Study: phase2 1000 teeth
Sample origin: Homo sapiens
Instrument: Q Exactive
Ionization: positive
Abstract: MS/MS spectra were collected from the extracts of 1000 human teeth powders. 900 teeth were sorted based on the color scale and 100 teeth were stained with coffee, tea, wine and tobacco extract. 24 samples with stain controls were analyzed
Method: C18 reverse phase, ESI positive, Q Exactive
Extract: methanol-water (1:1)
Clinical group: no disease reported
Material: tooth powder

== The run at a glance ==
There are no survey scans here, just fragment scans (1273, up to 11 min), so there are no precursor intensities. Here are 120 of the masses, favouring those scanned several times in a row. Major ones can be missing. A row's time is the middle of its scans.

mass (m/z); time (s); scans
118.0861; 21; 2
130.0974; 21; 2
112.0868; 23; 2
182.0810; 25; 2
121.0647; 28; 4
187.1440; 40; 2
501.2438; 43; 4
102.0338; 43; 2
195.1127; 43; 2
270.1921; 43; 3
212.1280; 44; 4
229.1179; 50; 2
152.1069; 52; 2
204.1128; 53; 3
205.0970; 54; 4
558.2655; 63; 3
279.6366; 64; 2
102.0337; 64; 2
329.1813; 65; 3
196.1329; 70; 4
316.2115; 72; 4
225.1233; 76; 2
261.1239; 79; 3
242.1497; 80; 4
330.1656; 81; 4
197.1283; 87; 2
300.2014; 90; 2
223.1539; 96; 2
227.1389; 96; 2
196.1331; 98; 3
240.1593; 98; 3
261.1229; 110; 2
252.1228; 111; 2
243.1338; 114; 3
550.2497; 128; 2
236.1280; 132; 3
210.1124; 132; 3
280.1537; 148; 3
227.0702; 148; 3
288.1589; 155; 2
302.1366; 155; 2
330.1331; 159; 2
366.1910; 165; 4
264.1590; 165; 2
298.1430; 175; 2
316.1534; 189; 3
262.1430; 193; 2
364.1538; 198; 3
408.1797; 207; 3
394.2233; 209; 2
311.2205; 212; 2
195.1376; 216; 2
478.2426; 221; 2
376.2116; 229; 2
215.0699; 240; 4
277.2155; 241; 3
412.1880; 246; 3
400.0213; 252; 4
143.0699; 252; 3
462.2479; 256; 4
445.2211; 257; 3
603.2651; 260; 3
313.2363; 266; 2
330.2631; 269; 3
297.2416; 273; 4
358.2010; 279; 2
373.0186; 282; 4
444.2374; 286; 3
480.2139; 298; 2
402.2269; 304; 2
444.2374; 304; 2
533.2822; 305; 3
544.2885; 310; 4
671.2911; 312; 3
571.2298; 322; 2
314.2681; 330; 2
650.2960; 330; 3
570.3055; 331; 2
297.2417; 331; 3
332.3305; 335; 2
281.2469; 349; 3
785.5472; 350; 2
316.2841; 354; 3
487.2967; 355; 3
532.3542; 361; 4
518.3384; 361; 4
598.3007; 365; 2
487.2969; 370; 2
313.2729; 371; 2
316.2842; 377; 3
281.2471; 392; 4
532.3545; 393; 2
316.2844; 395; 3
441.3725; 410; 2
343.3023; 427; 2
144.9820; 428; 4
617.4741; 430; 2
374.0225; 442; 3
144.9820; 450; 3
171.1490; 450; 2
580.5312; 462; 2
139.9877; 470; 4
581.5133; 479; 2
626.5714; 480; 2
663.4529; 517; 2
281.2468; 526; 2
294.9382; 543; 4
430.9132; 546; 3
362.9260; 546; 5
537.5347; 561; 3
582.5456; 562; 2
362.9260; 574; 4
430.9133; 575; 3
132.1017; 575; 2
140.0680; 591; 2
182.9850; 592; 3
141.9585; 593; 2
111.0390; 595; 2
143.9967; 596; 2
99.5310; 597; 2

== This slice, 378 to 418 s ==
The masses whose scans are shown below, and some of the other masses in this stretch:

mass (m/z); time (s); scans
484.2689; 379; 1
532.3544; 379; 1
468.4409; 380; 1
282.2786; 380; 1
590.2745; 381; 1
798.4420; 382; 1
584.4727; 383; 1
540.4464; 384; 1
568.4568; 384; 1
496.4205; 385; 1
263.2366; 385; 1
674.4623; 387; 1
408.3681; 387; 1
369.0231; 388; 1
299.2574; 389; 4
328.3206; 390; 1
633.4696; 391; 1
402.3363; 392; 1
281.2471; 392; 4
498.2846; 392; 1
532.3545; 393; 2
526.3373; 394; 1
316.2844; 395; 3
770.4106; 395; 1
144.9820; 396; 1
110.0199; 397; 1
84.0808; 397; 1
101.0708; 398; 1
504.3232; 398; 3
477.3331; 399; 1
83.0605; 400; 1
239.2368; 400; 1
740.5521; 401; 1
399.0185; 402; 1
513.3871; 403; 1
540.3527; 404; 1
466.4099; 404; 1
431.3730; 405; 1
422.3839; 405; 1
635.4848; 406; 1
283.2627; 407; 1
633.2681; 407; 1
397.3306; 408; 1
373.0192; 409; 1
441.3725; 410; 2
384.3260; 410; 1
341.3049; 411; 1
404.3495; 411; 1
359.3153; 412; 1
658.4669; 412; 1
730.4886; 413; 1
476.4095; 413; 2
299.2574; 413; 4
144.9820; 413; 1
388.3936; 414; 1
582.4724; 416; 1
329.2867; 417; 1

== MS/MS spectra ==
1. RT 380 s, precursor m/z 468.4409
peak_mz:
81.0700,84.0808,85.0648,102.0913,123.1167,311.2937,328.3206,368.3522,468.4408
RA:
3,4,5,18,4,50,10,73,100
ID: Likely CCCCCCCCCCCCCCCCCC(=O)OCCN1C(C)(C)CC(O)CC1(C)C or a close isomer (C29H57NO3, [M+H]+). Estimated probability 0.71. Class: Fatty Acyls.
Fragment ions: 468.4408 precursor; 368.3522 C23H46NO2+; 328.3206 C20H42NO2+; 311.2937 C20H39O2+; 123.1167 C9H15+; 102.0913 C5H12NO+; 85.0648 C5H9O+; 84.0808 C5H10N+

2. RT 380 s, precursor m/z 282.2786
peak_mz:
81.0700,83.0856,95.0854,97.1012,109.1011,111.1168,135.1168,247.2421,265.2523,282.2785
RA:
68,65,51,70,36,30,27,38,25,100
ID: Tentatively the lipid FA 18:1 amide (C18H35NO, [M+H]+). Estimated probability 0.51.
Fragment ions: 282.2785 precursor; 265.2523 C18H33O+ (NH3 lost); 247.2421 C18H31+ (H2O + NH3 lost); 135.1168 C10H15+; 111.1168 C8H15+; 109.1011 C8H13+; 97.1012 C7H13+; 95.0854 C7H11+; 83.0856 C6H11+; 81.0700 C6H9+

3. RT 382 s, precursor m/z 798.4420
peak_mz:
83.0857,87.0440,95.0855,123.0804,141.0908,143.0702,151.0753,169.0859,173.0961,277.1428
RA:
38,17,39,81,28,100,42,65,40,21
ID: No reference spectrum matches. Formula: undetermined. By mass alone: 143.0702 C7H11O3+, 123.0804 C8H11O+, 95.0855 C7H11+, 87.0440 C4H7O2+, 83.0857 C6H11+.

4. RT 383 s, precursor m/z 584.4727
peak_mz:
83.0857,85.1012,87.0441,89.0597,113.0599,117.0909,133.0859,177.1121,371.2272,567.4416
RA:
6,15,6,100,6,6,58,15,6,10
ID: [M+NH4]+ of C30H62O9; a weak lead is CCCCCCCCCCCCCCOCCOCCOCCOCCOCCOCCOCCOCCO or something close to it. Estimated probability 0.65. Class: Organooxygen compounds.
Fragment ions: 371.2272 C16H35O9+; 177.1121 C8H17O4+; 133.0859 C6H13O3+; 117.0909 C6H13O2+; 113.0599 C6H9O2+; 89.0597 C4H9O2+; 87.0441 C4H7O2+; 85.1012 C6H13+; 83.0857 C6H11+

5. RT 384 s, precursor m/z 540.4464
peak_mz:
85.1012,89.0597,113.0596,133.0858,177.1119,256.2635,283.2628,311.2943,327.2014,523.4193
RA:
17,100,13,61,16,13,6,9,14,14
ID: Ion C28H62NO8+, likely [M+NH4]+ of C28H58O8; structure open. Estimated probability 0.95. Class: Organooxygen compounds.
Candidates for C28H58O8 [M+NH4]+, with the chance of each: 52% CCCCCCCCCCCCCCOCCOCCOCCOCCOCCOCCOCCO; 48% something else
Fragment ions: 523.4193 C28H59O8+ (NH3 lost); 327.2014 C14H31O8+; 283.2628 C18H35O2+; 256.2635 C16H34NO+; 113.0596 C6H9O2+; 85.1012 C6H13+

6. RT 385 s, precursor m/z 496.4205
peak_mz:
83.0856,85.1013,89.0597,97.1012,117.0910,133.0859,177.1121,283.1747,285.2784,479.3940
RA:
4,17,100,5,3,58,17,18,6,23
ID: [M+NH4]+ of C26H54O7; a weak lead is 3,6,9,12,15,18-Hexaoxadotriacontan-1-ol, CCCCCCCCCCCCCCOCCOCCOCCOCCOCCOCCO or something close to it. Estimated probability 0.59. Class: Organooxygen compounds.
Fragment ions: 479.3940 C26H55O7+ (NH3 lost); 283.1747 C12H27O7+; 97.1012 C7H13+; 85.1013 C6H13+

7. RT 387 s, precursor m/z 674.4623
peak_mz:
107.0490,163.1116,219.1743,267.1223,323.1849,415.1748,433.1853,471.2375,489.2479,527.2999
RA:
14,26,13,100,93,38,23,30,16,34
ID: [M+NH4]+ of C39H60O8, probably CC(C)(C)c1cc(CCC(=O)OCC(CO)(CO)COC(=O)CCc2cc(C(C)(C)C)c(O)c(C(C)(C)C)c2)cc(C(C)(C)C)c1O. Estimated probability 0.77. Class: Benzene and substituted derivatives.
Candidates for C39H60O8 [M+NH4]+, with the chance of each: 77% CC(C)(C)c1cc(CCC(=O)OCC(CO)(CO)COC(=O)CCc2cc(C(C)(C)C)c(O)c(C(C)(C)C)c2)cc(C(C)(C)C)c1O; 23% something else
Fragment ions: 489.2479 C27H37O8+; 433.1853 C23H29O8+; 323.1849 C18H27O5+; 267.1223 C14H19O5+; 219.1743 C15H23O+ from *Cc1cc(C(C)(C)C)c(O)c(C(C)(C)C)c1; 163.1116 C11H15O+; 107.0490 C7H7O+ hydroxybenzyl

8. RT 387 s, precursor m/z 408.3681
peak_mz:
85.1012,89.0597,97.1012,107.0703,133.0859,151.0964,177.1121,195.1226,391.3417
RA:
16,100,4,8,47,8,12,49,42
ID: [M+NH4]+ of C22H46O5; a weak lead is 2-[2-[2-(2-tetradecoxyethoxy)ethoxy]ethoxy]ethanol, CCCCCCCCCCCCCCOCCOCCOCCOCCO or something close to it. Estimated probability 0.69. Class: Organooxygen compounds.
Fragment ions: 391.3417 C22H47O5+ (NH3 lost); 195.1226 C8H19O5+; 151.0964 C6H15O4+; 107.0703 C4H11O3+; 97.1012 C7H13+; 85.1012 C6H13+

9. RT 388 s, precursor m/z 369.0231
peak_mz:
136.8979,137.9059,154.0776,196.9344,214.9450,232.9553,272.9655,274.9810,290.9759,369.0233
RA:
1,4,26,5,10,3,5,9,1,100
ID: Likely inorganic or metal-containing ion. Estimated probability 0.80.

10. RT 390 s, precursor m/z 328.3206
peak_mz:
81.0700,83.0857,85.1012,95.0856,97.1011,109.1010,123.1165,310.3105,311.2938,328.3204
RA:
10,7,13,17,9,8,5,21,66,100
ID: Likely NAE 18:0, CCCCCCCCCCCCCCCCCC(=O)NCCO or a close isomer (C20H41NO2, [M+H]+). Estimated probability 0.82. Class: Organonitrogen compounds.
Fragment ions: 328.3204 precursor; 311.2938 C20H39O2+ (NH3 lost); 310.3105 C20H40NO+ (H2O lost); 123.1165 C9H15+; 109.1010 C8H13+; 97.1011 C7H13+; 95.0856 C7H11+; 85.1012 C6H13+; 83.0857 C6H11+; 81.0700 C6H9+

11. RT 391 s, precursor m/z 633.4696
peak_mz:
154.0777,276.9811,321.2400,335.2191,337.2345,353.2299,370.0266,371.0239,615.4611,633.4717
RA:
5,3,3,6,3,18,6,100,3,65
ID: Best ion formula, uncertain: C36H66NaO7+. A better scan would help confirm this.

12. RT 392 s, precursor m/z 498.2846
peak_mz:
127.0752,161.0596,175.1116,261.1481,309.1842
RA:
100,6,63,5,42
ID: Ion C29H40NO6+, likely [M+NH4]+ of C29H36O6; structure open. Estimated probability 0.99. Class: Benzene and substituted derivatives.
Candidates for C29H36O6 [M+NH4]+, with the chance of each: 18% C=C(C)C(=O)OC(C)COc1ccc(C(C)(C)c2ccc(OCC(C)OC(=O)C(=C)C)cc2)cc1; 16% C=C(C)C(=O)OCCCOc1ccc(C(C)(C)c2ccc(OCCCOC(=O)C(=C)C)cc2)cc1; 66% something else
Fragment ions: 309.1842 C21H25O2+; 261.1481 C16H21O3+; 175.1116 C12H15O+; 161.0596 C10H9O2+; 127.0752 C7H11O2+

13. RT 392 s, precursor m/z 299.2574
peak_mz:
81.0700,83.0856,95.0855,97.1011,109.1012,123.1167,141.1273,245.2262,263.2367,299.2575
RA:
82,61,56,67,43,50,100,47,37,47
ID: The ion is C18H35O3+. Estimated probability 1.00.
Fragment ions: 299.2575 precursor; 263.2367 C18H31O+ (2 H2O lost); 245.2262 C18H29+ (3 H2O lost); 141.1273 C9H17O+; 123.1167 C9H15+; 109.1012 C8H13+; 97.1011 C7H13+; 95.0855 C7H11+; 83.0856 C6H11+; 81.0700 C6H9+

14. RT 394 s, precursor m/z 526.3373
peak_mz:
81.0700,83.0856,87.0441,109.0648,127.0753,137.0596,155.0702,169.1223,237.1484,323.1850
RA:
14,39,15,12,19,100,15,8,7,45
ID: Ion C28H48NO8+, likely [M+NH4]+ of C28H44O8; structure open. Estimated probability 0.98.
Fragment ions: 323.1850 C18H27O5+; 237.1484 C14H21O3+; 169.1223 C10H17O2+; 155.0702 C8H11O3+; 137.0596 C8H9O2+; 127.0753 C7H11O2+; 109.0648 C7H9O+; 87.0441 C4H7O2+; 83.0856 C6H11+; 81.0700 C6H9+

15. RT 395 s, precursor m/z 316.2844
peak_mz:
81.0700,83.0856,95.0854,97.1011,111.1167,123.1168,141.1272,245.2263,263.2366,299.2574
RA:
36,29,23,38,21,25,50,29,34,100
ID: The ion is C18H38NO3+. Estimated probability 1.00. Class: Fatty Acyls.
Fragment ions: 299.2574 C18H35O3+ (NH3 lost); 263.2366 C18H31O+ (2 H2O + NH3 lost); 245.2263 C18H29+; 141.1272 C9H17O+; 123.1168 C9H15+; 111.1167 C8H15+; 97.1011 C7H13+; 95.0854 C7H11+; 83.0856 C6H11+; 81.0700 C6H9+

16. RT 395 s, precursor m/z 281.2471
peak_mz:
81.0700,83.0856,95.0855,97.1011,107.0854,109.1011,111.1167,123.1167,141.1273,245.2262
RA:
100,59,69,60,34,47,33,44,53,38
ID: The ion is C18H33O2+. Estimated probability 1.00.
Fragment ions: 245.2262 C18H29+ (2 H2O lost); 141.1273 C9H17O+; 123.1167 C9H15+; 111.1167 C8H15+; 109.1011 C8H13+; 107.0854 C8H11+; 97.1011 C7H13+; 95.0855 C7H11+; 83.0856 C6H11+; 81.0700 C6H9+

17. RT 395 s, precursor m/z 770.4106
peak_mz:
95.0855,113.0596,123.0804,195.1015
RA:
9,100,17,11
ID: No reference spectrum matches. Formula: undetermined. By mass alone: 123.0804 C8H11O+, 113.0596 C6H9O2+, 95.0855 C7H11+.

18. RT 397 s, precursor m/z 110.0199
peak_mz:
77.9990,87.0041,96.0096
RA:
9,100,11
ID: Likely inorganic or metal-containing ion. A better scan would help confirm this. Estimated probability 0.90.

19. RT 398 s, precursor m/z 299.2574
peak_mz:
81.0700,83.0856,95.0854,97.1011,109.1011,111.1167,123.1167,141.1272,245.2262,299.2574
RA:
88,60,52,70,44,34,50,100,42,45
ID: The ion is C18H35O3+. Estimated probability 1.00.
Fragment ions: 299.2574 precursor; 245.2262 C18H29+ (3 H2O lost); 141.1272 C9H17O+; 123.1167 C9H15+; 111.1167 C8H15+; 109.1011 C8H13+; 97.1011 C7H13+; 95.0854 C7H11+; 83.0856 C6H11+; 81.0700 C6H9+

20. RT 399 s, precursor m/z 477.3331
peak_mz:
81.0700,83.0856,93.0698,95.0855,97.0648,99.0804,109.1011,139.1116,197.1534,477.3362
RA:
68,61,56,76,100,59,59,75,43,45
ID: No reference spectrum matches. Formula candidates: C25H50O6P+ 0.48; C27H45N2O5+ 0.19. By mass alone: 139.1116 C9H15O+, 109.1011 C8H13+, 99.0804 C6H11O+, 97.0648 C6H9O+, 95.0855 C7H11+, 93.0698 C7H9+, 83.0856 C6H11+, 81.0700 C6H9+.

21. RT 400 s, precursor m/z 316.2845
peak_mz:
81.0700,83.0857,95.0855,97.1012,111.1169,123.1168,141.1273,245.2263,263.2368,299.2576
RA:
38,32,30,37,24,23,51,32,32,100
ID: The ion is C18H38NO3+. Estimated probability 1.00. Class: Fatty Acyls.
Fragment ions: 299.2576 C18H35O3+ (NH3 lost); 263.2368 C18H31O+ (2 H2O + NH3 lost); 245.2263 C18H29+; 141.1273 C9H17O+; 123.1168 C9H15+; 111.1169 C8H15+; 97.1012 C7H13+; 95.0855 C7H11+; 83.0857 C6H11+; 81.0700 C6H9+

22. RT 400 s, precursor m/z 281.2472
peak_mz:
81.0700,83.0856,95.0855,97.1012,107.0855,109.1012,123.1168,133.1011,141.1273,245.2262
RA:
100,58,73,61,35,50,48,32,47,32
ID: The ion is C18H33O2+. Estimated probability 1.00. Class: Fatty Acyls.
Fragment ions: 245.2262 C18H29+ (2 H2O lost); 141.1273 C9H17O+; 133.1011 C10H13+; 123.1168 C9H15+; 109.1012 C8H13+; 107.0855 C8H11+; 97.1012 C7H13+; 95.0855 C7H11+; 83.0856 C6H11+; 81.0700 C6H9+

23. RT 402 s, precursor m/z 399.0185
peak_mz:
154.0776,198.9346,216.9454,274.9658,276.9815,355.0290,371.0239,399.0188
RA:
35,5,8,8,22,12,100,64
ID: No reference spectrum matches. Formula candidates: C15H16BrN2O6+ 0.09. Mass differences fit CO to 371.0239, CO2 to 355.0290.

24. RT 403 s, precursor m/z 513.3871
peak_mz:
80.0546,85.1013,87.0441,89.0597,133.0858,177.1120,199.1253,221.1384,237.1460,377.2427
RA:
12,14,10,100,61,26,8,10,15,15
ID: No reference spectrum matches. Formula: undetermined. By mass alone: 133.0858 C6H13O3+, 89.0597 C4H9O2+, 87.0441 C4H7O2+, 85.1013 C6H13+. Often a marker: 133.0858 (polyethylene glycol unit), 89.0597 (polyethylene glycol unit); isomers are possible.

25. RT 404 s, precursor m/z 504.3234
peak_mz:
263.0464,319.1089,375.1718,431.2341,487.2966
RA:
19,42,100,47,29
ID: Tentatively CC(C)(C)c1cc2c(c(C(C)(C)C)c1)OP(=O)(O)Oc1c(cc(C(C)(C)C)cc1C(C)(C)C)C2 (C29H43O4P, [M+NH4]+). Estimated probability 0.63.
Candidates for C29H43O4P [M+NH4]+, with the chance of each: 63% CC(C)(C)c1cc2c(c(C(C)(C)C)c1)OP(=O)(O)Oc1c(cc(C(C)(C)C)cc1C(C)(C)C)C2; 37% something else
Fragment ions: 487.2966 C29H44O4P+ (NH3 lost); 431.2341 C25H36O4P+ (C4H11N lost); 375.1718 C21H28O4P+; 319.1089 C17H20O4P+; 263.0464 C13H12O4P+

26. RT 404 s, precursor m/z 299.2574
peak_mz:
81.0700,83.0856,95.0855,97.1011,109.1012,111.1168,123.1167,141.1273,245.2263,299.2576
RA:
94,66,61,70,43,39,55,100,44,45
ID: The ion is C18H35O3+. Estimated probability 1.00.
Fragment ions: 299.2576 precursor; 245.2263 C18H29+ (3 H2O lost); 141.1273 C9H17O+; 123.1167 C9H15+; 111.1168 C8H15+; 109.1012 C8H13+; 97.1011 C7H13+; 95.0855 C7H11+; 83.0856 C6H11+; 81.0700 C6H9+

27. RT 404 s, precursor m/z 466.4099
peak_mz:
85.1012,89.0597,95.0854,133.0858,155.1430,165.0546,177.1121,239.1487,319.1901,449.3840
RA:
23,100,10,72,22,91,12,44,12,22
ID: Ion C25H56NO6+, likely [M+NH4]+ of C25H52O6; structure open. A better scan would help confirm this. Estimated probability 0.74.
Candidates for C25H52O6 [M+NH4]+, with the chance of each: 8% CCCCCCCCCCCCOCCOCCOCC(C)OCC(C)OCC(C)O (in silico); 4% CCCCCCCCCCCCOCC(C)OCC(C)OCC(C)OCCOCCO; 88% something else
Fragment ions: 449.3840 C25H53O6+ (NH3 lost); 239.1487 C10H23O6+; 155.1430 C10H19O+; 95.0854 C7H11+; 85.1012 C6H13+

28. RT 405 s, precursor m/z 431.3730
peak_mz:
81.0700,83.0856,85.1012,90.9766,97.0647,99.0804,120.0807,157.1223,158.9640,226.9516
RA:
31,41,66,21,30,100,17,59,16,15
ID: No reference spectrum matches. Formula candidates: C25H51O5+ 0.89. Top candidate: [M+H]+ of C25H50O5. If C25H51O5+: fragment formulas: 157.1223 C9H17O2+, 99.0804 C6H11O+, 97.0647 C6H9O+, 85.1012 C6H13+, 83.0856 C6H11+, 81.0700 C6H9+.

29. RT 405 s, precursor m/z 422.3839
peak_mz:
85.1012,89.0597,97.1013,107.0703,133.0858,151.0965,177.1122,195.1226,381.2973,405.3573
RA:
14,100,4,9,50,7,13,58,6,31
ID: [M+NH4]+ of C23H48O5; a weak lead is 2-[2-[2-(2-pentadecoxyethoxy)ethoxy]ethoxy]ethanol, CCCCCCCCCCCCCCCOCCOCCOCCOCCO or something close to it. Estimated probability 0.51. Class: Organooxygen compounds.
Fragment ions: 405.3573 C23H49O5+ (NH3 lost); 195.1226 C8H19O5+; 151.0965 C6H15O4+; 107.0703 C4H11O3+; 85.1012 C6H13+

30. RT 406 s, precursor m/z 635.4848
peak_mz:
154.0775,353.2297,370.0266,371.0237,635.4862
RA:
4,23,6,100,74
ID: The ion is C36H68NaO7+.

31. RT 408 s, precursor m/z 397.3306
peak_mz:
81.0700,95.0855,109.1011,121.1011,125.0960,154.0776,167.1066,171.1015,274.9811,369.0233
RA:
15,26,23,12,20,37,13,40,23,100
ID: The ion is C24H45O4+. Estimated probability 1.00.
Fragment ions: 171.1015 C9H15O3+; 167.1066 C10H15O2+; 125.0960 C8H13O+; 121.1011 C9H13+; 109.1011 C8H13+; 95.0855 C7H11+; 81.0700 C6H9+

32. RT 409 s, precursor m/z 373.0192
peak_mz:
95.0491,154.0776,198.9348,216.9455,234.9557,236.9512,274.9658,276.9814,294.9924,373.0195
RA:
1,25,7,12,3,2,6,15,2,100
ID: Likely inorganic or metal-containing ion. Estimated probability 0.80.

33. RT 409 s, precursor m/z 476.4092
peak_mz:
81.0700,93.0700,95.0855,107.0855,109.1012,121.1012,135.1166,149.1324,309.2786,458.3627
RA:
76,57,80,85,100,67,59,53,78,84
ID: The ion is C30H54NO3+. Estimated probability 0.99.
Fragment ions: 309.2786 C20H37O2+; 149.1324 C11H17+; 135.1166 C10H15+; 121.1012 C9H13+; 109.1012 C8H13+; 107.0855 C8H11+; 95.0855 C7H11+; 93.0700 C7H9+; 81.0700 C6H9+

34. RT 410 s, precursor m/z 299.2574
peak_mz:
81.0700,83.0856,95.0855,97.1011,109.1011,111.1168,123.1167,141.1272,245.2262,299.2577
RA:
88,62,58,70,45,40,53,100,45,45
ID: The ion is C18H35O3+. Estimated probability 1.00.
Fragment ions: 299.2577 precursor; 245.2262 C18H29+ (3 H2O lost); 141.1272 C9H17O+; 123.1167 C9H15+; 111.1168 C8H15+; 109.1011 C8H13+; 97.1011 C7H13+; 95.0855 C7H11+; 83.0856 C6H11+; 81.0700 C6H9+

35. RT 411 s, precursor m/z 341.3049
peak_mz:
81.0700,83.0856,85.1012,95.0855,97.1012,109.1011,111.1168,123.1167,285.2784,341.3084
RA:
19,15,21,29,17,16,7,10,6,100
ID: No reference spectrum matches. Formula candidates: C21H41O3+ 0.88. If C21H41O3+: assigned ions: 285.2784 C18H37O2+, 123.1167 C9H15+, 111.1168 C8H15+, 109.1011 C8H13+, 97.1012 C7H13+, 95.0855 C7H11+, 85.1012 C6H13+, 83.0856 C6H11+, 81.0700 C6H9+.

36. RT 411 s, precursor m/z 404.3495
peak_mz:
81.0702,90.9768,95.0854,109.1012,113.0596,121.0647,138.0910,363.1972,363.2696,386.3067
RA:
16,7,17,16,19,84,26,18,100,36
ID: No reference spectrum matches. Formula: undetermined. By mass alone: 121.0647 C8H9O+, 113.0596 C6H9O2+, 109.1012 C8H13+, 95.0854 C7H11+, 81.0702 C6H9+.

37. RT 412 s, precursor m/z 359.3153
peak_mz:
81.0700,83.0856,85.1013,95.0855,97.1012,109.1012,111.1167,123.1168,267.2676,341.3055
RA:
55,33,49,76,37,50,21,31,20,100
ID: Level 3: C21H42O4 | [M+H]+ | MG 18:0 or isomer. Branching and the place of the chain on the backbone are not determined.
Fragment ions: 341.3055 C21H41O3+ (H2O lost); 267.2676 C18H35O+ (C3H8O3 lost); 123.1168 C9H15+; 111.1167 C8H15+; 109.1012 C8H13+; 97.1012 C7H13+; 95.0855 C7H11+; 85.1013 C6H13+; 83.0856 C6H11+; 81.0700 C6H9+

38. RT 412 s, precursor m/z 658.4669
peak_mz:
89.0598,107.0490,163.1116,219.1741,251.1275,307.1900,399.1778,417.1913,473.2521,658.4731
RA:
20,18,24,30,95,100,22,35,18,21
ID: Ion C39H64NO7+, likely [M+NH4]+ of C39H60O7; structure open. Estimated probability 0.89. Class: Benzene and substituted derivatives.
Candidates for C39H60O7 [M+NH4]+, with the chance of each: 16% CC(CO)(COC(=O)CCc1cc(C(C)(C)C)c(O)c(C(C)(C)C)c1)COC(=O)CCc1cc(C(C)(C)C)c(O)c(C(C)(C)C)c1 (in silico); 84% something else
Fragment ions: 658.4731 precursor; 473.2521 C27H37O7+; 417.1913 C23H29O7+; 307.1900 C18H27O4+; 251.1275 C14H19O4+; 219.1741 C15H23O+; 163.1116 C11H15O+; 107.0490 C7H7O+

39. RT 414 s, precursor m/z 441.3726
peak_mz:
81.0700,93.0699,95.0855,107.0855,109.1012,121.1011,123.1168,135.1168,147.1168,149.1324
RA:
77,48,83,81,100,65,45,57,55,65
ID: Ion C30H49O2+, likely [M+H]+ of C30H48O2; structure open. Estimated probability 0.83. Class: Prenol lipids.
Candidates for C30H48O2 [M+H]+, with the chance of each: 8% allobetulone, CC1(C)CCC23CCC4(C)C(CCC5C6(C)CCC(=O)C(C)(C)C6CCC54C)C2C1OC3; 6% Canophyllal, CC1C(=O)CCC2C1(C)CCC1C2(C)CCC2(C)C3CC(C)(C)CCC3(C=O)CCC12C; 86% something else
Fragment ions: 149.1324 C11H17+; 147.1168 C11H15+; 135.1168 C10H15+; 123.1168 C9H15+; 121.1011 C9H13+; 109.1012 C8H13+; 107.0855 C8H11+; 95.0855 C7H11+; 93.0699 C7H9+; 81.0700 C6H9+

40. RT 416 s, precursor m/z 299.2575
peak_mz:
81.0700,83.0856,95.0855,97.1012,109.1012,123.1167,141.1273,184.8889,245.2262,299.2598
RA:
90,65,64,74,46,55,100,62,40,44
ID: The ion is C18H35O3+. Estimated probability 1.00.
Fragment ions: 299.2598 precursor; 245.2262 C18H29+ (3 H2O lost); 141.1273 C9H17O+; 123.1167 C9H15+; 109.1012 C8H13+; 97.1012 C7H13+; 95.0855 C7H11+; 83.0856 C6H11+; 81.0700 C6H9+

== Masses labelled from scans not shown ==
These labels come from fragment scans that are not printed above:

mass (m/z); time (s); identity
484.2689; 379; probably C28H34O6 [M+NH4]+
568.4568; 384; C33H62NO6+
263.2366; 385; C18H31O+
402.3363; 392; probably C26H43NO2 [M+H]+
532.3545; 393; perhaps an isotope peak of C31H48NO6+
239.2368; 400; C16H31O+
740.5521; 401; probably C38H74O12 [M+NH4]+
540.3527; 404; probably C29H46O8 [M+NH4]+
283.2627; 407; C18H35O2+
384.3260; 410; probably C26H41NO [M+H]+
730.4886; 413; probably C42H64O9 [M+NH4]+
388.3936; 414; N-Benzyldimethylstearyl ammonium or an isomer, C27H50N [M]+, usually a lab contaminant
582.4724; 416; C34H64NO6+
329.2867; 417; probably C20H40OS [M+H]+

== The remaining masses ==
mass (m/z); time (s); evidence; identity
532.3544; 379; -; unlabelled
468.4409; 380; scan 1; likely CCCCCCCCCCCCCCCCCC(=O)OCCN1C(C)(C)CC(O)CC1(C)C or an isomer, C29H57NO3 [M+H]+, usually a lab contaminant
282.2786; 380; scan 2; tentatively FA 18:1 amide, C18H35NO [M+H]+, usually a lab contaminant
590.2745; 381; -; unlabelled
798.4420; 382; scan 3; unlabelled
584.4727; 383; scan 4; tentatively CCCCCCCCCCCCCCOCCOCCOCCOCCOCCOCCOCCOCCO or an isomer, C30H62O9 [M+NH4]+, usually a lab contaminant
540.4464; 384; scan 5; probably C28H58O8 [M+NH4]+
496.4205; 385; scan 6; tentatively 3,6,9,12,15,18-Hexaoxadotriacontan-1-ol or an isomer, C26H54O7 [M+NH4]+, usually a lab contaminant
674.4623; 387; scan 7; likely CC(C)(C)c1cc(CCC(=O)OCC(CO)(CO)COC(=O)CCc2cc(C(C)(C)C)c(O)c(C(C)(C)C)c2)cc(C(C)(C)C)c1O, C39H60O8 [M+NH4]+, usually a lab contaminant
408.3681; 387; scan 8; tentatively 2-[2-[2-(2-tetradecoxyethoxy)ethoxy]ethoxy]ethanol or an isomer, C22H46O5 [M+NH4]+, usually a lab contaminant
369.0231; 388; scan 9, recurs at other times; probably an inorganic or metal-containing ion (perhaps background, or a peak's tail)
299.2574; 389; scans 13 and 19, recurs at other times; C18H35O3+ (perhaps background, or a peak's tail)
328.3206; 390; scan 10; likely NAE 18:0 or an isomer, C20H41NO2 [M+H]+
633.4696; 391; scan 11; tentatively C36H66NaO7+
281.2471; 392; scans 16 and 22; C18H33O2+
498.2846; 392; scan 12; probably C29H36O6 [M+NH4]+
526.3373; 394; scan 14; probably C28H44O8 [M+NH4]+
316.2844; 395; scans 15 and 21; C18H38NO3+
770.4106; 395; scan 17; unlabelled
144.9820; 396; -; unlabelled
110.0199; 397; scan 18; probably an inorganic or metal-containing ion
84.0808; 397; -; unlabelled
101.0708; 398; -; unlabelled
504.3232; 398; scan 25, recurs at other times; tentatively CC(C)(C)c1cc2c(c(C(C)(C)C)c1)OP(=O)(O)Oc1c(cc(C(C)(C)C)cc1C(C)(C)C)C2, C29H43O4P [M+NH4]+, usually a lab contaminant (perhaps background, or a peak's tail)
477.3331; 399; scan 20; unlabelled
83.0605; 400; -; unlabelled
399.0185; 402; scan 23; unlabelled
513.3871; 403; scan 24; unlabelled
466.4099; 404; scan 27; probably C25H52O6 [M+NH4]+
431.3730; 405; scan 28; unlabelled
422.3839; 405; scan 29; tentatively 2-[2-[2-(2-pentadecoxyethoxy)ethoxy]ethoxy]ethanol or an isomer, C23H48O5 [M+NH4]+, usually a lab contaminant
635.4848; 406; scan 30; probably C36H68NaO7+
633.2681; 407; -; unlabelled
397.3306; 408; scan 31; C24H45O4+
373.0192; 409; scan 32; probably an inorganic or metal-containing ion
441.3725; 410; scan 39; probably C30H48O2 [M+H]+
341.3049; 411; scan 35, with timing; probably [M+H-H2O]+ of the molecule that gives 359.3153 (tentatively MG 18:0 or an isomer)
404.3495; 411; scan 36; unlabelled
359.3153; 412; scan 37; tentatively MG 18:0 or an isomer, C21H42O4 [M+H]+
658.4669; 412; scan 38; probably C39H60O7 [M+NH4]+
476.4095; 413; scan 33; C30H54NO3+
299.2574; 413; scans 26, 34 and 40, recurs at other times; C18H35O3+ (perhaps background, or a peak's tail)
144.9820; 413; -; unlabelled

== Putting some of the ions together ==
- At 412 s, 2 masses probably come from one molecule, tentatively MG 18:0 or an isomer (C21H42O4): 359.3153 [M+H]+ and 341.3049 [M+H-H2O]+.